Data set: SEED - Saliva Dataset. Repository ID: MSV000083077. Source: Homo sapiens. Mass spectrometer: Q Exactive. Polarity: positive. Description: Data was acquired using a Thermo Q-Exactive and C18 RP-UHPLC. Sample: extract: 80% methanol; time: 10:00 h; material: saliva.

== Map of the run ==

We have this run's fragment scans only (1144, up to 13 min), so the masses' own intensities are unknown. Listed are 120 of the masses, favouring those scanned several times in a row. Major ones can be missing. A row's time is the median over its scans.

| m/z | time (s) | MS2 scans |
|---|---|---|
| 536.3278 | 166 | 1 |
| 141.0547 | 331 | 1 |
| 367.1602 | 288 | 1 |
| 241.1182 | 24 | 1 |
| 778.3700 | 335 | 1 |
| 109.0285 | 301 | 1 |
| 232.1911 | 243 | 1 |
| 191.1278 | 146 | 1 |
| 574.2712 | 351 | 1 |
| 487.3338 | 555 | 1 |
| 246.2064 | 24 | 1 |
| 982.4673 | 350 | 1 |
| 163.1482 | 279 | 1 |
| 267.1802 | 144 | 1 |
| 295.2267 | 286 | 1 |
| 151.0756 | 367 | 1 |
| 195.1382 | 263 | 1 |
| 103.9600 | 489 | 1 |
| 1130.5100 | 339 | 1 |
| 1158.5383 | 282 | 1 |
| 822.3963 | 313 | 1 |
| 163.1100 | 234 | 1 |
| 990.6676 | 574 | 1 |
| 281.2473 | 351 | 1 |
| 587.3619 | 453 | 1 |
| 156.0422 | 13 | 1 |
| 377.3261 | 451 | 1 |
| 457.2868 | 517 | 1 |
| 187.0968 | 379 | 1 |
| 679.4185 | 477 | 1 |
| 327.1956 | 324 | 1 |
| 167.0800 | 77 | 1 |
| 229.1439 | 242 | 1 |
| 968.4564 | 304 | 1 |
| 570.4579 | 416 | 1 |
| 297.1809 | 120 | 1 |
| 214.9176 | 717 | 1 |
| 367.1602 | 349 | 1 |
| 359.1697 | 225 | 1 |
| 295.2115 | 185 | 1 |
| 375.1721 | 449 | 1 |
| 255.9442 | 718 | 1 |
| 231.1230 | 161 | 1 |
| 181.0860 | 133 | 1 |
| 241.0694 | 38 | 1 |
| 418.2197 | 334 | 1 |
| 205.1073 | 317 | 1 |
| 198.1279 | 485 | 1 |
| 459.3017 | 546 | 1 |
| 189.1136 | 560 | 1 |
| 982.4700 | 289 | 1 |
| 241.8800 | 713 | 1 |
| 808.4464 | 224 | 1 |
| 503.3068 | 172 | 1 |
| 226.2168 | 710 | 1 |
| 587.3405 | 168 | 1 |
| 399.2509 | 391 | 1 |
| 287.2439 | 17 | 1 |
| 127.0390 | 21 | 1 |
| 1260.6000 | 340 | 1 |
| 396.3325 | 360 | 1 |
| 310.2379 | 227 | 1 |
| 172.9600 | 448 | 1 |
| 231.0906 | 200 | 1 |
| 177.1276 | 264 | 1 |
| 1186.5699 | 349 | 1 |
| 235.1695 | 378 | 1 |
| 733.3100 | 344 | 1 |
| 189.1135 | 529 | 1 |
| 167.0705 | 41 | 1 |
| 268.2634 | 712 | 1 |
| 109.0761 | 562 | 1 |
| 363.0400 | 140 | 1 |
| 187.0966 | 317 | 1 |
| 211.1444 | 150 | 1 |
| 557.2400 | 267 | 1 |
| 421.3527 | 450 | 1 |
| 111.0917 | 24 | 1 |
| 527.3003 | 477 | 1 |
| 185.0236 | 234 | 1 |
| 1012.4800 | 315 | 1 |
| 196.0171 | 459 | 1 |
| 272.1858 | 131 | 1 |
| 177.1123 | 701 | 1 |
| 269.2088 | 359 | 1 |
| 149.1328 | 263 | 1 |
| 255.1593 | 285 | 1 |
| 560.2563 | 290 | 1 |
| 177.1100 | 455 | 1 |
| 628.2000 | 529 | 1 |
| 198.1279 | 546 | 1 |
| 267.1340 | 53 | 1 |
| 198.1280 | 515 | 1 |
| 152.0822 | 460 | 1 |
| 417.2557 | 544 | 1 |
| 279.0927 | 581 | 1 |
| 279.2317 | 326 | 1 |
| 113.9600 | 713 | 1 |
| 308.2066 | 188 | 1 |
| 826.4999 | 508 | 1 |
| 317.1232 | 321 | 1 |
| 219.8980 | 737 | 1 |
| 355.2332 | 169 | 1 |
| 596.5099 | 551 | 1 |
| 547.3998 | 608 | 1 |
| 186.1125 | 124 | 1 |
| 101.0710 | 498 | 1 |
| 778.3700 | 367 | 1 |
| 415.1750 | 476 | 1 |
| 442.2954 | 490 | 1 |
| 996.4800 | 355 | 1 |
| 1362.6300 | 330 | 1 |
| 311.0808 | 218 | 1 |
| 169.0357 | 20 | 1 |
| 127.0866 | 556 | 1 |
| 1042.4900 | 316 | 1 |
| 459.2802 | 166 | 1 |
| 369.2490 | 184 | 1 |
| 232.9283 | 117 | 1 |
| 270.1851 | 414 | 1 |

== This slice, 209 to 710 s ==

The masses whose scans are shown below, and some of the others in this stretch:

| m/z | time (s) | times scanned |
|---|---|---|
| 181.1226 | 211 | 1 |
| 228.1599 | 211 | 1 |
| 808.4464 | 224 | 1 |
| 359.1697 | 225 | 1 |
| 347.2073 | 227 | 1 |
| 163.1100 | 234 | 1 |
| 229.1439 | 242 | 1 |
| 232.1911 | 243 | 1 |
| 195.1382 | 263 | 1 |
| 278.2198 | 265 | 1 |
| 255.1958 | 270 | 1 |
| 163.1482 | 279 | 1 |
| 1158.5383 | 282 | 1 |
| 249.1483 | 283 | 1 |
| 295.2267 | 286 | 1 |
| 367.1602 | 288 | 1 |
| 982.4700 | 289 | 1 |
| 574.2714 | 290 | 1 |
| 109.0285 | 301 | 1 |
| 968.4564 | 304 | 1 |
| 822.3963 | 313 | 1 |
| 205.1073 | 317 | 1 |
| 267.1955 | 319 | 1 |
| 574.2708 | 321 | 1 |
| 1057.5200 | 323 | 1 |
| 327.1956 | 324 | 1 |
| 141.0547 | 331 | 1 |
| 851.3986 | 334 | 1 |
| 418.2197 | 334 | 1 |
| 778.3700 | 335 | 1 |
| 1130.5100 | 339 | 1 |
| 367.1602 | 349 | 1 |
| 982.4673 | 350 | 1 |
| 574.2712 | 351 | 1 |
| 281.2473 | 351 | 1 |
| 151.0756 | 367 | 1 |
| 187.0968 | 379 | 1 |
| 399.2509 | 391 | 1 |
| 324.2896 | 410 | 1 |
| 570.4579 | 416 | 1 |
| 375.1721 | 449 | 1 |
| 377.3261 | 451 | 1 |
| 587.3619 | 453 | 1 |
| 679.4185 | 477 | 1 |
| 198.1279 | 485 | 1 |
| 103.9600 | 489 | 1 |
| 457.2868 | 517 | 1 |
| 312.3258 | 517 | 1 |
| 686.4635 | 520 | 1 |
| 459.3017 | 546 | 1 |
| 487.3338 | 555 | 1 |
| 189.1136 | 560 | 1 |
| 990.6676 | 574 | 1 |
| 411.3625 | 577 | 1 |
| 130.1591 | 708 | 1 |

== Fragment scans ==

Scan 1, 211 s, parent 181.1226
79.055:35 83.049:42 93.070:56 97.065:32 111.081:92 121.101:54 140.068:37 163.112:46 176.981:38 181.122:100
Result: The ion is C11H17O2+. Possibly formed in the source. (p = 1.00).
Peak assignments:
181.122: C11H17O2+ precursor
163.112: C11H15O+ loss of H2O
121.101: C9H13+ loss of C2H4O2
111.081: C7H11O+ loss of C4H6O
97.065: C6H9O+ loss of C5H8O
93.070: C7H9+ loss of C4H8O2
83.049: C5H7O+ loss of C6H10O
79.055: C6H7+

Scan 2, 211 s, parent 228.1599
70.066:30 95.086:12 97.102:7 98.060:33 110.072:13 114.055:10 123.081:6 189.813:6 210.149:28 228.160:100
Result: The ion is C12H22NO3+. (p = 0.99).
Peak assignments:
228.160: C12H22NO3+ precursor
210.149: C12H20NO2+ loss of H2O
123.081: C8H11O+
114.055: C5H8NO2+
98.060: C5H8NO+
97.102: C7H13+
95.086: C7H11+
70.066: C4H8N+

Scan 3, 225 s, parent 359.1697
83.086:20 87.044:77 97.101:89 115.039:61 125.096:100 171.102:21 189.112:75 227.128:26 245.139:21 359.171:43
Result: Tentative composition C17H27O8+.
Peak assignments:
359.171: C17H27O8+ precursor
245.139: C12H21O5+
227.128: C12H19O4+
189.112: C9H17O4+
171.102: C9H15O3+
125.096: C8H13O+
115.039: C5H7O3+
97.101: C7H13+
87.044: C4H7O2+
83.086: C6H11+

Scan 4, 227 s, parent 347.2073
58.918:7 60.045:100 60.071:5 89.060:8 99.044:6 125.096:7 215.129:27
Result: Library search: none. Formula candidates: C18H27N4O3+, score 0.15. By mass alone: 99.044 C5H7O2+, 89.060 C4H9O2+, 60.045 C2H6NO+.

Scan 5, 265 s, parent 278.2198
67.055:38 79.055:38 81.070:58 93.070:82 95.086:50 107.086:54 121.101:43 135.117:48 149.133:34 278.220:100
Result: C18H29O2+; most likely C18H30O3 as [M+H-H2O]+. No structure assigned. The selected precursor is its M+1 isotope peak. (p = 0.74)

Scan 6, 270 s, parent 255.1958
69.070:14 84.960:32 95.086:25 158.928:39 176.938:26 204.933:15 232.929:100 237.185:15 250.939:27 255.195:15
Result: The ion is C15H27O3+. A better scan would help confirm this. Much of the strong signal is not assigned to this ion.

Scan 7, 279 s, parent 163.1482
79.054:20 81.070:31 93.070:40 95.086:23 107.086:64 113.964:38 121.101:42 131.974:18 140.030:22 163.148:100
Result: The ion is C12H19+. (p = 0.99).
Peak assignments:
163.148: C12H19+ precursor
121.101: C9H13+ loss of C3H6
107.086: C8H11+ loss of C4H8
95.086: C7H11+ loss of C5H8
93.070: C7H9+ loss of C5H10
81.070: C6H9+ loss of C6H10
79.054: C6H7+ loss of C6H12

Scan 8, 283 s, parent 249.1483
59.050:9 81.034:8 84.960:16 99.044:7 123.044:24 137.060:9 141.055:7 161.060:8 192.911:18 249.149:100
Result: C15H21O3+; most likely C15H20O3 as [M+H]+. No structure assigned. (p = 0.91). Likely class: Prenol lipids.
Peak assignments:
249.149: C15H21O3+ precursor
161.060: C10H9O2+ loss of C5H12O
141.055: C7H9O3+
137.060: C8H9O2+
123.044: C7H7O2+
99.044: C5H7O2+
81.034: C5H5O+
59.050: C3H7O+
Structure candidates for C15H20O3 [M+H]+, most likely first:
Atractylenolide III, C=C1CCCC2(C)CC3(O)OC(=O)C(C)=C3CC12, p=0.48
not listed, p=0.52

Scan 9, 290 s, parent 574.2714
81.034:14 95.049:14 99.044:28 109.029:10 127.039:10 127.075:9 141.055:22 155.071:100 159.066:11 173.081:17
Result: C23H44NO15+; most likely C23H40O15 as [M+NH4]+. No structure assigned. (p = 0.81).
Peak assignments:
173.081: C8H13O4+
159.066: C7H11O4+
155.071: C8H11O3+
141.055: C7H9O3+
127.075: C7H11O2+
127.039: C6H7O3+
109.029: C6H5O2+
99.044: C5H7O2+
95.049: C6H7O+
81.034: C5H5O+

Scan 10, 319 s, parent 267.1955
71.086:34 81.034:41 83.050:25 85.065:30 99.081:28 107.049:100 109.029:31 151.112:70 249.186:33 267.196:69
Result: The ion is C16H27O3+. (p = 0.99).
Peak assignments:
267.196: C16H27O3+ precursor
249.186: C16H25O2+ loss of H2O
151.112: C10H15O+
109.029: C6H5O2+
107.049: C7H7O+
99.081: C6H11O+
85.065: C5H9O+
83.050: C5H7O+
81.034: C5H5O+
71.086: C5H11+

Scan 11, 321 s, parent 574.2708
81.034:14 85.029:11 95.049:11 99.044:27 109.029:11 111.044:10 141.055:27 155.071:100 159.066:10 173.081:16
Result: C23H44NO15+; most likely C23H40O15 as [M+NH4]+. No structure assigned. (p = 0.81).
Peak assignments:
173.081: C8H13O4+
159.066: C7H11O4+
155.071: C8H11O3+
141.055: C7H9O3+
111.044: C6H7O2+
109.029: C6H5O2+
99.044: C5H7O2+
95.049: C6H7O+
85.029: C4H5O2+
81.034: C5H5O+

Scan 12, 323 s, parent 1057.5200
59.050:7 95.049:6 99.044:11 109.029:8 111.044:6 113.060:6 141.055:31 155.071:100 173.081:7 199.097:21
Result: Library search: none. No confident formula. By mass alone: 155.071 C8H11O3+, 141.055 C7H9O3+, 113.060 C6H9O2+, 109.029 C6H5O2+, 99.044 C5H7O2+, 95.049 C6H7O+, 59.050 C3H7O+.

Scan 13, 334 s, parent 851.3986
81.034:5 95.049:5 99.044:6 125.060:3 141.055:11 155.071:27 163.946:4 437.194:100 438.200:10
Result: The ion is C48H60NaO12+. (p = 0.92). Likely class: Steroids and steroid derivatives.
Peak assignments:
437.194: C24H30NaO6+
155.071: C8H11O3+
141.055: C7H9O3+
99.044: C5H7O2+
95.049: C6H7O+
81.034: C5H5O+

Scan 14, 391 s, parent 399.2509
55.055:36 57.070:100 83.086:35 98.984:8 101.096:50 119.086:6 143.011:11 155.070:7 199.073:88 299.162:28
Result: The ion is C18H40O7P+. (p = 1.00). Likely class: Organic phosphoric acids and derivatives.
Peak assignments:
299.162: C12H28O6P+
199.073: C6H16O5P+
155.070: C8H11O3+
143.011: C2H8O5P+
119.086: C9H11+
101.096: C6H13O+
98.984: H4O4P+
83.086: C6H11+
57.070: C4H9+
55.055: C4H7+

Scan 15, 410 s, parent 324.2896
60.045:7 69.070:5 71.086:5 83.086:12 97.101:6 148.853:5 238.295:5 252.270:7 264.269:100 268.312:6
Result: The ion is C20H38NO2+. (p = 1.00). Likely class: Sphingolipids.
Peak assignments:
264.269: C18H34N+ loss of C2H4O2
252.270: C17H34N+ loss of C3H4O2
97.101: C7H13+
83.086: C6H11+
71.086: C5H11+
69.070: C5H9+
60.045: C2H6NO+

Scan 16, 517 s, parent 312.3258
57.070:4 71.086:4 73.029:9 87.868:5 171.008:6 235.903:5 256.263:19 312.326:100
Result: The ion is C20H42NO+. (p = 0.97).
Peak assignments:
312.326: C20H42NO+ precursor
256.263: C16H34NO+ loss of C4H8
71.086: C5H11+
57.070: C4H9+
Structure candidates for C20H41NO [M+H]+, most likely first:
N-tert-butylhexadecanamide, CCCCCCCCCCCCCCCC(=O)NC(C)(C)C, p=0.14
Palmitamide, N-isobutyl-, CCCCCCCCCCCCCCCC(=O)NCC(C)C, p=0.09
N-butylhexadecanamide, CCCCCCCCCCCCCCCC(=O)NCCCC, p=0.05
not listed, p=0.72

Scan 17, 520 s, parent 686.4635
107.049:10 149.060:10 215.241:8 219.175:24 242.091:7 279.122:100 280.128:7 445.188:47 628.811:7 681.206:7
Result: C40H64NO8+; most likely C40H60O8 as [M+NH4]+. No structure assigned. (p = 0.92). Likely class: Benzene and substituted derivatives.
Peak assignments:
445.188: C24H29O8+
279.122: C15H19O5+
219.175: C15H23O+
149.060: C9H9O2+
107.049: C7H7O+
Structure candidates for C40H60O8 [M+NH4]+, most likely first:
CC(C)(C)c1cc(CCC(=O)OCC2(COC(=O)CCc3cc(C(C)(C)C)c(O)c(C(C)(C)C)c3)COCOC2)cc(C(C)(C)C)c1O (in silico), p=0.19
CC(COC=O)(COC(=O)CCc1cc(C(C)(C)C)c(O)c(C(C)(C)C)c1)COC(=O)CCc1cc(C(C)(C)C)c(O)c(C(C)(C)C)c1, p=0.05
not listed, p=0.76

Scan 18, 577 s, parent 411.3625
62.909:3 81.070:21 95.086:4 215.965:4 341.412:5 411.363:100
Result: The ion is C29H47O+. (p = 0.92). Likely class: Steroids and steroid derivatives.
Peak assignments:
411.363: C29H47O+ precursor
95.086: C7H11+
81.070: C6H9+
Structure candidates for C29H46O [M+H]+, most likely first:
Stigmasta-3,5-dien-7-one, CCC(CCC(C)C1CCC2C3C(=O)C=C4C=CCCC4(C)C3CCC12C)C(C)C, p=0.37
Calysterol, CC(C)C1=C(CC(C)C2CCC3C4CC=C5CC(O)CCC5(C)C4CCC23C)C1C, p=0.07
CCC(CCC(C)C1CCC2C3CC=C4CC(=O)C=CC4(C)C3CCC12C)C(C)C, p=0.06
CCC(CCC(C)C1CCC2C3CC(=O)C4=CC=CCC4(C)C3CCC12C)C(C)C, p=0.05
not listed, p=0.45

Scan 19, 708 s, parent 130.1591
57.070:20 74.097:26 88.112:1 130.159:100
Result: The ion is C8H20N+. (p = 1.00). Likely class: Organonitrogen compounds.
Peak assignments:
130.159: C8H20N+ precursor
74.097: C4H12N+ loss of C4H8
57.070: C4H9+ loss of C4H11N

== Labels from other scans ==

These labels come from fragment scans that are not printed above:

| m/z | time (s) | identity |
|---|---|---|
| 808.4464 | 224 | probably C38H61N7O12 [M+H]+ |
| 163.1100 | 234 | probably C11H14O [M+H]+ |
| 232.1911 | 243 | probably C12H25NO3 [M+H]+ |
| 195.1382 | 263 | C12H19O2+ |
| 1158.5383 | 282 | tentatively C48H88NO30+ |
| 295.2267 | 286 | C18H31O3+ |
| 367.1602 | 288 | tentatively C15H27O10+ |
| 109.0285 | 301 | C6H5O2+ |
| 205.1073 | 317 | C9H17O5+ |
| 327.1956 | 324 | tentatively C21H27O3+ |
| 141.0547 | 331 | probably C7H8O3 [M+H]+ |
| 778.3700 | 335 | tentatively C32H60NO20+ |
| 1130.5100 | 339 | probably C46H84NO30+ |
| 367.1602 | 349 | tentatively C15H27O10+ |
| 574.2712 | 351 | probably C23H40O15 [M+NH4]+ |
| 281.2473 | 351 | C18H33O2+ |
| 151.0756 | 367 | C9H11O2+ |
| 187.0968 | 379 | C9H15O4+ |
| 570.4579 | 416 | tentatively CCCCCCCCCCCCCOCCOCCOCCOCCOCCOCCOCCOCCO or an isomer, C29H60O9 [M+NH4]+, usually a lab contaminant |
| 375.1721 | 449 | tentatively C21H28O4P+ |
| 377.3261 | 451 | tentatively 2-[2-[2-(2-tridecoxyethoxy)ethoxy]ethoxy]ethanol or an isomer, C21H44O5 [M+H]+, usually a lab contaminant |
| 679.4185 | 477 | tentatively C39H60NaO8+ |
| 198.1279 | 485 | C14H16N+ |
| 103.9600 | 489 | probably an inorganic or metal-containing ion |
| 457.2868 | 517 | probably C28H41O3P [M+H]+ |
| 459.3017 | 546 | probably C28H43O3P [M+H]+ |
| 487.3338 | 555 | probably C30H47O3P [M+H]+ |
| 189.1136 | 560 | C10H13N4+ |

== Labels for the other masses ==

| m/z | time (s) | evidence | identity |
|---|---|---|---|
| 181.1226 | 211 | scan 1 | C11H17O2+ |
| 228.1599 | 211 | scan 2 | C12H22NO3+ |
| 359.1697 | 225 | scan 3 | tentatively C17H27O8+ |
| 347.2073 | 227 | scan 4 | no label |
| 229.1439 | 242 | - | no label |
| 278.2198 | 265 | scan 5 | perhaps an isotope peak of C18H29O2+ |
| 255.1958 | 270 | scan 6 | probably C15H27O3+ (the spectrum may be mixed) |
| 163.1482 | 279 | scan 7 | C12H19+ |
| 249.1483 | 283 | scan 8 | probably C15H20O3 [M+H]+ |
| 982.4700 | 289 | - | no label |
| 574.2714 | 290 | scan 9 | probably C23H40O15 [M+NH4]+ |
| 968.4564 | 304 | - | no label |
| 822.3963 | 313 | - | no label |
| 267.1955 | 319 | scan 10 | C16H27O3+ |
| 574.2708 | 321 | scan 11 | probably C23H40O15 [M+NH4]+ |
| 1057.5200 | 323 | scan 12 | no label |
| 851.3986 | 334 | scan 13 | C48H60NaO12+ |
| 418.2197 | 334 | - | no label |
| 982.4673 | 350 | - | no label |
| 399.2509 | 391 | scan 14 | C18H40O7P+ |
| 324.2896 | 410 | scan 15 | C20H38NO2+ |
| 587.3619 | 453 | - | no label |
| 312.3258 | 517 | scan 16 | C20H42NO+ |
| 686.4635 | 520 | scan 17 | probably C40H60O8 [M+NH4]+ |
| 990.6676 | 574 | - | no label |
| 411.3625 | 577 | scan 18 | C29H47O+ |
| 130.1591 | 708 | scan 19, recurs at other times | C8H20N+ (perhaps background, or a peak's tail) |